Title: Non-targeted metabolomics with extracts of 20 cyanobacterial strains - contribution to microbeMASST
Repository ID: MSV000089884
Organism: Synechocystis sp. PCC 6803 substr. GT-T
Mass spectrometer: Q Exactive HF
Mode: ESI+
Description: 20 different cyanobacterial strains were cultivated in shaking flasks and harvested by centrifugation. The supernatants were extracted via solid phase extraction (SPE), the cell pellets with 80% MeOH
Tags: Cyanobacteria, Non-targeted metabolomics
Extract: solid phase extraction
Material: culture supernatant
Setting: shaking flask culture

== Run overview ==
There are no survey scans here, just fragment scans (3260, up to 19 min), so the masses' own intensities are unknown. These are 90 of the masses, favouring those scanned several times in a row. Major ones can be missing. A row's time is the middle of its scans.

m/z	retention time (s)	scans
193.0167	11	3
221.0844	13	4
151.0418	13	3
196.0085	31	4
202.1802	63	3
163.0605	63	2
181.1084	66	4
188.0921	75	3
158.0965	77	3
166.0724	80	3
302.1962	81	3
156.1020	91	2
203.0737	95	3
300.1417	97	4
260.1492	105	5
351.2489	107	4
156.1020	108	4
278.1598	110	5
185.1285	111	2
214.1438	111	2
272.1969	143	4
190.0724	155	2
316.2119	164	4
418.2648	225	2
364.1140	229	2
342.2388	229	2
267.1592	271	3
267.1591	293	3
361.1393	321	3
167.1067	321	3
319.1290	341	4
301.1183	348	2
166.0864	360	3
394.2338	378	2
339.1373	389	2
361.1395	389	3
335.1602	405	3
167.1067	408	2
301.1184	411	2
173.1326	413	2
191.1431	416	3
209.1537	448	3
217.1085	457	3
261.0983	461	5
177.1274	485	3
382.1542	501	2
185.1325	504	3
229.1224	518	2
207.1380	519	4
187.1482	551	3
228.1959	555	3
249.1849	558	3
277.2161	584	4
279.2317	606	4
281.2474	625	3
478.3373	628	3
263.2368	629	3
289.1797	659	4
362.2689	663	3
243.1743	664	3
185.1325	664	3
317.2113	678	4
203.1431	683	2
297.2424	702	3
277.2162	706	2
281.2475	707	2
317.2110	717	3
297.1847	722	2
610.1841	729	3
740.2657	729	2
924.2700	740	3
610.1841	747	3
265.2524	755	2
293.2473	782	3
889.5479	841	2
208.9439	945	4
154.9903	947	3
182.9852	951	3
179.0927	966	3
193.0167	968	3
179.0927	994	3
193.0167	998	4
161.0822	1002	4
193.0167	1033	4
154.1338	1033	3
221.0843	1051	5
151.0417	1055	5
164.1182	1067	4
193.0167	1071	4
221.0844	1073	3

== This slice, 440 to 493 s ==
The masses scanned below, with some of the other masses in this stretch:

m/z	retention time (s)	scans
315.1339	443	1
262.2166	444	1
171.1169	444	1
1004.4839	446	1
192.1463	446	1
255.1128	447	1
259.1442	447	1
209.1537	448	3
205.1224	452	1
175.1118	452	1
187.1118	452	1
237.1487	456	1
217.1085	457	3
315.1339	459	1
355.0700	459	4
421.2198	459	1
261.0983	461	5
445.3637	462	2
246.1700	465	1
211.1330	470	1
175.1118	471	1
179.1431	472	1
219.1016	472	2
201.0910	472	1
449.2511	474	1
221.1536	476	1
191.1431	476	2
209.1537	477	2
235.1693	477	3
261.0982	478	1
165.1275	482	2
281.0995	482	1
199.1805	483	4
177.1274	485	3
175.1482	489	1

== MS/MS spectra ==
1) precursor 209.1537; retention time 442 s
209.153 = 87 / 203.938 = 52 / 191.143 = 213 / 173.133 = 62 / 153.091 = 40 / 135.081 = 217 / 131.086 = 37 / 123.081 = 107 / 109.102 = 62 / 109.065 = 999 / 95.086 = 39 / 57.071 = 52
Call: Likely formula C13H20O2 ([M+H]+, ion C13H21O2+).
Annotated peaks:
57.071 = C4H9+ (loss of C9H12O2)
109.065 = C7H9O+ (loss of C6H12O)
109.102 = C8H13+ (loss of C5H8O2)
123.081 = C8H11O+ (loss of C5H10O)
135.081 = C9H11O+ (loss of C4H10O)
153.091 = C9H13O2+ (loss of C4H8)
173.133 = C13H17+ (loss of 2 H2O)
191.143 = C13H19O+ (loss of H2O)
209.153 = precursor

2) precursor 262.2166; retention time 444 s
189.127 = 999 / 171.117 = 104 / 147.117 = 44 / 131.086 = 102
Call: Best ion formula, uncertain: C17H28NO+.
Annotated peaks:
131.086 = C10H11+ (loss of C7H17NO)
147.117 = C11H15+ (loss of C6H13NO)
189.127 = C13H17O+ (loss of C4H11N)

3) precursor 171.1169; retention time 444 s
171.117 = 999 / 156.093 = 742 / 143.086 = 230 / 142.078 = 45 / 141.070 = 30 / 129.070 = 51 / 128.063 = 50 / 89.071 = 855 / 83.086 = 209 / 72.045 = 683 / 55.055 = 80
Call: Ion formula C13H15+; adduct and structure open.

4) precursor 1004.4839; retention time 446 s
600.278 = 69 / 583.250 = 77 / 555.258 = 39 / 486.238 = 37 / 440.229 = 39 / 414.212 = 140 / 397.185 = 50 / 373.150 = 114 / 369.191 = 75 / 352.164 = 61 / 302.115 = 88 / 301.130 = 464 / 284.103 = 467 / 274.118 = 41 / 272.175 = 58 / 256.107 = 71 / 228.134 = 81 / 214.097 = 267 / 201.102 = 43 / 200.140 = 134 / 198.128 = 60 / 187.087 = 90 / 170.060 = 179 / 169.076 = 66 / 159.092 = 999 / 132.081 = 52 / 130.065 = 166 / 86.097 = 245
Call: Best ion formula, uncertain: C48H66N11O13+.
Annotated peaks:
86.097 = C5H12N+
130.065 = C9H8N+
132.081 = C9H10N+
159.092 = C10H11N2+
169.076 = C11H9N2+
170.060 = C11H8NO+
187.087 = C11H11N2O+
198.128 = C14H16N+
200.140 = C9H18N3O2+
201.102 = C12H13N2O+
214.097 = C12H12N3O+
284.103 = C15H14N3O3+
302.115 = C15H16N3O4+
352.164 = C16H18N9O+
373.150 = C17H25O9+
414.212 = C16H28N7O6+

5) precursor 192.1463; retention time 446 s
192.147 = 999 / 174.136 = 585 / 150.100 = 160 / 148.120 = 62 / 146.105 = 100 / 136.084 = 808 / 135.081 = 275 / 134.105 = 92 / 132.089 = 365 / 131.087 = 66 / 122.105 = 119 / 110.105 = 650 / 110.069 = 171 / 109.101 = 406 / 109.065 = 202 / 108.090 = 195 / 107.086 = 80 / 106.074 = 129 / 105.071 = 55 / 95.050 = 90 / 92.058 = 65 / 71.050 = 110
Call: Ion formula C13H19O+; adduct and structure open. What was isolated is the M+1 isotope of that ion.

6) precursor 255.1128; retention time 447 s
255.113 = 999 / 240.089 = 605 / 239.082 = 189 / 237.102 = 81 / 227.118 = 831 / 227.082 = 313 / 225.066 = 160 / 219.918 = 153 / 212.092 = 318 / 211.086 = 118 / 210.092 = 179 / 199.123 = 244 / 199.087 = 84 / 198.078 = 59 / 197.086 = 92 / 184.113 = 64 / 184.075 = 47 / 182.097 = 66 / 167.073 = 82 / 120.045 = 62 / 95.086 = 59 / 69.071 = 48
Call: Ion formula C15H15N2O2+; adduct and structure open.
Annotated peaks:
69.071 = C5H9+ (loss of C10H6N2O2)
95.086 = C7H11+ (loss of C8H4N2O2)
120.045 = C7H6NO+ (loss of C8H9NO)
182.097 = C13H12N+ (loss of C2H3NO2)
184.113 = C13H14N+ (loss of C2HNO2)
199.087 = C12H11N2O+ (loss of C3H4O)
199.123 = C13H15N2+ (loss of C2O2)
210.092 = C14H12NO+ (loss of CH3NO)
211.086 = C13H11N2O+ (loss of C2H4O)
225.066 = C13H9N2O2+ (loss of C2H6)
227.082 = C13H11N2O2+ (loss of C2H4)
227.118 = C14H15N2O+ (loss of CO)
237.102 = C15H13N2O+ (loss of H2O)
239.082 = C14H11N2O2+ (loss of CH4)
240.089 = C14H12N2O2+•
255.113 = precursor

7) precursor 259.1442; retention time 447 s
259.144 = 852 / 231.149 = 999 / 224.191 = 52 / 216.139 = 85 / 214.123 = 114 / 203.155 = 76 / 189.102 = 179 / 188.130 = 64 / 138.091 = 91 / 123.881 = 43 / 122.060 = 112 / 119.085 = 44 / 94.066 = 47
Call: Best ion formula, uncertain: C15H19N2O2+.
Annotated peaks:
94.066 = C6H8N+ (loss of C9H11NO2)
119.085 = C9H11+ (loss of C6H8N2O2)
122.060 = C7H8NO+ (loss of C8H11NO)
138.091 = C8H12NO+ (loss of C7H7NO)
203.155 = C13H19N2+ (loss of C2O2)
214.123 = C14H16NO+ (loss of CH3NO)
216.139 = C14H18NO+ (loss of HNCO)
231.149 = C14H19N2O+ (loss of CO)
259.144 = precursor

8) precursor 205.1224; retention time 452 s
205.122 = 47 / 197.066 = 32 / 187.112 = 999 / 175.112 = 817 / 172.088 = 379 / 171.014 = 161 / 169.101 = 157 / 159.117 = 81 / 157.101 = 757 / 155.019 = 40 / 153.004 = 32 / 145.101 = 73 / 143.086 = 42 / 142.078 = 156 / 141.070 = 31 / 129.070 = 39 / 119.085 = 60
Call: Ion formula C13H17O2+; adduct and structure open.
Annotated peaks:
119.085 = C9H11+ (loss of C4H6O2)
142.078 = C11H10+•
143.086 = C11H11+ (loss of C2H6O2)
145.101 = C11H13+ (loss of C2H4O2)
157.101 = C12H13+ (loss of CH4O2)
159.117 = C12H15+ (loss of CH2O2)
169.101 = C13H13+ (loss of 2 H2O)
172.088 = C12H12O+•
175.112 = C12H15O+ (loss of CH2O)
187.112 = C13H15O+ (loss of H2O)
205.122 = precursor

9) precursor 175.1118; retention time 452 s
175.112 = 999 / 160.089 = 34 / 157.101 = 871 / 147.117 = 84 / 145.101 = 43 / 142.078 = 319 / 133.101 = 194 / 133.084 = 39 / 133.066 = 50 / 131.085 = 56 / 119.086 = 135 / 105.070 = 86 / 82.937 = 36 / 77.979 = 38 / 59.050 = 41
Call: Ion formula C12H15O+; adduct and structure open.
Annotated peaks:
59.050 = C3H7O+ (loss of C9H8)
105.070 = C8H9+ (loss of C4H6O)
119.086 = C9H11+ (loss of C3H4O)
131.085 = C10H11+ (loss of C2H4O)
133.066 = C9H9O+ (loss of C3H6)
133.101 = C10H13+ (loss of C2H2O)
142.078 = C11H10+•
145.101 = C11H13+ (loss of CH2O)
147.117 = C11H15+ (loss of CO)
157.101 = C12H13+ (loss of H2O)
175.112 = precursor

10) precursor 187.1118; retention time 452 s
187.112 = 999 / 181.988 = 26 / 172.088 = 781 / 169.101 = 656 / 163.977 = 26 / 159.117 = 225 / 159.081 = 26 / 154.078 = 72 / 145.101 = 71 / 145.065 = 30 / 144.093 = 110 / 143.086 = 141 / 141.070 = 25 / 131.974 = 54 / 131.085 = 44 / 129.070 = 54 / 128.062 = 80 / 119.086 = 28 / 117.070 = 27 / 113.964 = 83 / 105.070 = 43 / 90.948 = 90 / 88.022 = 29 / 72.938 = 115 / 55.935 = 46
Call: Ion formula C13H15O+; adduct and structure open.
Annotated peaks:
105.070 = C8H9+ (loss of C5H6O)
128.062 = C10H8+•
129.070 = C10H9+ (loss of C3H6O)
131.085 = C10H11+ (loss of C3H4O)
143.086 = C11H11+ (loss of C2H4O)
144.093 = C11H12+•
145.101 = C11H13+ (loss of C2H2O)
159.117 = C12H15+ (loss of CO)
169.101 = C13H13+ (loss of H2O)
172.088 = C12H12O+•
187.112 = precursor

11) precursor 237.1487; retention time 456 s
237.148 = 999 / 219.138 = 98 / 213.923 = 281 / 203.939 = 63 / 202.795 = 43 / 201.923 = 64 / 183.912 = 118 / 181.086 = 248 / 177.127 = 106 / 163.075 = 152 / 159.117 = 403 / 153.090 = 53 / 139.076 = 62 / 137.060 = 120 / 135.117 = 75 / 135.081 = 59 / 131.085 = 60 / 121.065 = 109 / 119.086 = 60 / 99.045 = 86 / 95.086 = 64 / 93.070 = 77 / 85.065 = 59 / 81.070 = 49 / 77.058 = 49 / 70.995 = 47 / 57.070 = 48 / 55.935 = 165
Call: Likely formula C14H20O3 ([M+H]+, ion C14H21O3+).
Annotated peaks:
57.070 = C4H9+ (loss of C10H12O3)
81.070 = C6H9+ (loss of C8H12O3)
85.065 = C5H9O+ (loss of C9H12O2)
93.070 = C7H9+ (loss of C7H12O3)
95.086 = C7H11+ (loss of C7H10O3)
99.045 = C5H7O2+ (loss of C9H14O)
119.086 = C9H11+ (loss of C5H10O3)
121.065 = C8H9O+ (loss of C6H12O2)
131.085 = C10H11+ (loss of C4H10O3)
135.081 = C9H11O+ (loss of C5H10O2)
135.117 = C10H15+ (loss of C4H6O3)
137.060 = C8H9O2+ (loss of C6H12O)
139.076 = C8H11O2+ (loss of C6H10O)
153.090 = C9H13O2+ (loss of C5H8O)
159.117 = C12H15+ (loss of C2H6O3)
163.075 = C10H11O2+ (loss of C4H10O)
177.127 = C12H17O+ (loss of C2H4O2)
181.086 = C10H13O3+ (loss of C4H8)
219.138 = C14H19O2+ (loss of H2O)
237.148 = precursor

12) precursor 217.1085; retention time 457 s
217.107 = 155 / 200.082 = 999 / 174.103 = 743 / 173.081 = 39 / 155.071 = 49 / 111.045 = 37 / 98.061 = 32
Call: Ion formula C11H13N4O+; adduct and structure open.
Annotated peaks:
174.103 = C10H12N3+ (loss of HNCO)
200.082 = C11H10N3O+ (loss of NH3)
217.107 = precursor

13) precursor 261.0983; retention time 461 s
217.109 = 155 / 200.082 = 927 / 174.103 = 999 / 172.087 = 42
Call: Likely formula C12H12N4O3 ([M+H]+, ion C12H13N4O3+).
Annotated peaks:
172.087 = C10H10N3+ (loss of C2H3NO3)
174.103 = C10H12N3+ (loss of C2HNO3)
200.082 = C11H10N3O+ (loss of CH3NO2)
217.109 = C11H13N4O+ (loss of CO2)

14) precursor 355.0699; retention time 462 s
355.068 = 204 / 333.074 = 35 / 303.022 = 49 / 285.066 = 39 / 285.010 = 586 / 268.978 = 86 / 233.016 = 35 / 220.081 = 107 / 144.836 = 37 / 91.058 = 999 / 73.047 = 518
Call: Likely siloxane background ion.

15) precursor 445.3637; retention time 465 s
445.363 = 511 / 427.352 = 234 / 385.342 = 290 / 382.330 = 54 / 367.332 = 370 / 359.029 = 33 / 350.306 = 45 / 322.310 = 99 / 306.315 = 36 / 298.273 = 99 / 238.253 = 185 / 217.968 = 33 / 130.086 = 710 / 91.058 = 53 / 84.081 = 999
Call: Likely formula C24H48N2O5 ([M+H]+, ion C24H49N2O5+).
Annotated peaks:
84.081 = C5H10N+
130.086 = C6H12NO2+
238.253 = C16H32N+
322.310 = C21H40NO+ (loss of C3H9NO4)
350.306 = C22H40NO2+
367.332 = C22H43N2O2+ (loss of C2H6O3)
385.342 = C22H45N2O3+ (loss of C2H4O2)
445.363 = precursor

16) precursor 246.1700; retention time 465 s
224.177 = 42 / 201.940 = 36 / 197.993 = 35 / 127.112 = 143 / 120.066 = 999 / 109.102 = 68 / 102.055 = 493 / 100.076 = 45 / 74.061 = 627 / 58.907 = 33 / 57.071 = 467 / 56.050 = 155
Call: Ion formula C12H24NO4+; adduct and structure open.
Annotated peaks:
56.050 = C3H6N+ (loss of C9H18O4)
57.071 = C4H9+ (loss of C8H15NO4)
74.061 = C3H8NO+ (loss of C9H16O3)
100.076 = C5H10NO+ (loss of C7H14O3)
102.055 = C4H8NO2+ (loss of C8H16O2)
109.102 = C8H13+ (loss of C4H11NO4)
120.066 = C4H10NO3+ (loss of C8H14O)
127.112 = C8H15O+ (loss of C4H9NO3)

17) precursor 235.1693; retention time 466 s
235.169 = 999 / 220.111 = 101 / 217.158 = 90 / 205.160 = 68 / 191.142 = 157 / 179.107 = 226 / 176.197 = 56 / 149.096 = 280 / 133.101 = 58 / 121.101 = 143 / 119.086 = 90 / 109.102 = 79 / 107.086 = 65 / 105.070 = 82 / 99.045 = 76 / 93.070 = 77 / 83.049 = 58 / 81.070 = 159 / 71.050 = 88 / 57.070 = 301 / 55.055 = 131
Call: Ion formula C15H23O2+; adduct and structure open.
Annotated peaks:
55.055 = C4H7+ (loss of C11H16O2)
57.070 = C4H9+ (loss of C11H14O2)
71.050 = C4H7O+ (loss of C11H16O)
81.070 = C6H9+ (loss of C9H14O2)
83.049 = C5H7O+ (loss of C10H16O)
93.070 = C7H9+ (loss of C8H14O2)
99.045 = C5H7O2+ (loss of C10H16)
105.070 = C8H9+ (loss of C7H14O2)
107.086 = C8H11+ (loss of C7H12O2)
109.102 = C8H13+ (loss of C7H10O2)
119.086 = C9H11+ (loss of C6H12O2)
121.101 = C9H13+ (loss of C6H10O2)
133.101 = C10H13+ (loss of C5H10O2)
149.096 = C10H13O+ (loss of C5H10O)
179.107 = C11H15O2+ (loss of C4H8)
205.160 = C14H21O+ (loss of CH2O)
217.158 = C15H21O+ (loss of H2O)
235.169 = precursor

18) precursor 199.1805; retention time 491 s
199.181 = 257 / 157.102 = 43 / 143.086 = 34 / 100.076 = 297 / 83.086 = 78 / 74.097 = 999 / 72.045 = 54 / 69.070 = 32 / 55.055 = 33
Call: Likely formula C11H22N2O ([M+H]+, ion C11H23N2O+). Class: Organic carbonic acids and derivatives.
Candidates for C11H22N2O [M+H]+, with the chance of each:
3-cyclohexyl-1,1-diethylurea, CCN(CC)C(=O)NC1CCCCC1 (0.20)
something else (0.80)
Annotated peaks:
72.045 = C3H6NO+ (loss of C8H17N)
74.097 = C4H12N+ (loss of C7H11NO)
83.086 = C6H11+ (loss of C5H12N2O)
100.076 = C5H10NO+ (loss of C6H13N)
199.181 = precursor

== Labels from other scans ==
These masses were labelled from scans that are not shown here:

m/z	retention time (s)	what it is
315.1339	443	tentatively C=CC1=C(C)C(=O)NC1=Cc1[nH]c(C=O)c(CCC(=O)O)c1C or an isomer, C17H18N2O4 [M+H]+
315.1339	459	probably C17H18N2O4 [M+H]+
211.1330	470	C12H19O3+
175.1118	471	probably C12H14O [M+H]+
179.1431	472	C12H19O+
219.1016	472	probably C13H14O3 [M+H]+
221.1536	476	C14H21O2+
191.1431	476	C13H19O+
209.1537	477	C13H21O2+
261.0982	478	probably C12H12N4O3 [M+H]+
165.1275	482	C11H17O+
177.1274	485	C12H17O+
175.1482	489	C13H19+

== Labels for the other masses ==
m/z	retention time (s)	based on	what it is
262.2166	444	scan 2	tentatively C17H28NO+
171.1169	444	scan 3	probably C13H15+
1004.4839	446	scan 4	tentatively C48H66N11O13+
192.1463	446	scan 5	perhaps an isotope peak of C13H19O+
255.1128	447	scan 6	C15H15N2O2+
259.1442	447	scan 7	tentatively C15H19N2O2+
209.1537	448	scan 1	probably C13H20O2 [M+H]+
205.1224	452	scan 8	C13H17O2+
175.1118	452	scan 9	C12H15O+
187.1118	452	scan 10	C13H15O+
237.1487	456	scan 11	probably C14H20O3 [M+H]+
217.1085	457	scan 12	C11H13N4O+
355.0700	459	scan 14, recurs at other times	probably a siloxane background ion (perhaps background, or a peak's tail)
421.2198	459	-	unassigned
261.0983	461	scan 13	probably C12H12N4O3 [M+H]+
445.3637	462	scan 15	probably C24H48N2O5 [M+H]+
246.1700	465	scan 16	C12H24NO4+
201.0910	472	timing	probably [M+H-H2O]+ of the molecule that gives 219.1016 (C13H14O3)
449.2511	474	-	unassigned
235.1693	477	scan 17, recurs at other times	C15H23O2+ (perhaps background, or a peak's tail)
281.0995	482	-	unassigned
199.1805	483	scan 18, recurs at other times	probably C11H22N2O [M+H]+ (perhaps background, or a peak's tail)

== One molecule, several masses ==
- At 472 s, 2 masses probably come from one molecule, C13H14O3: 219.1016 [M+H]+ and 201.0910 [M+H-H2O]+.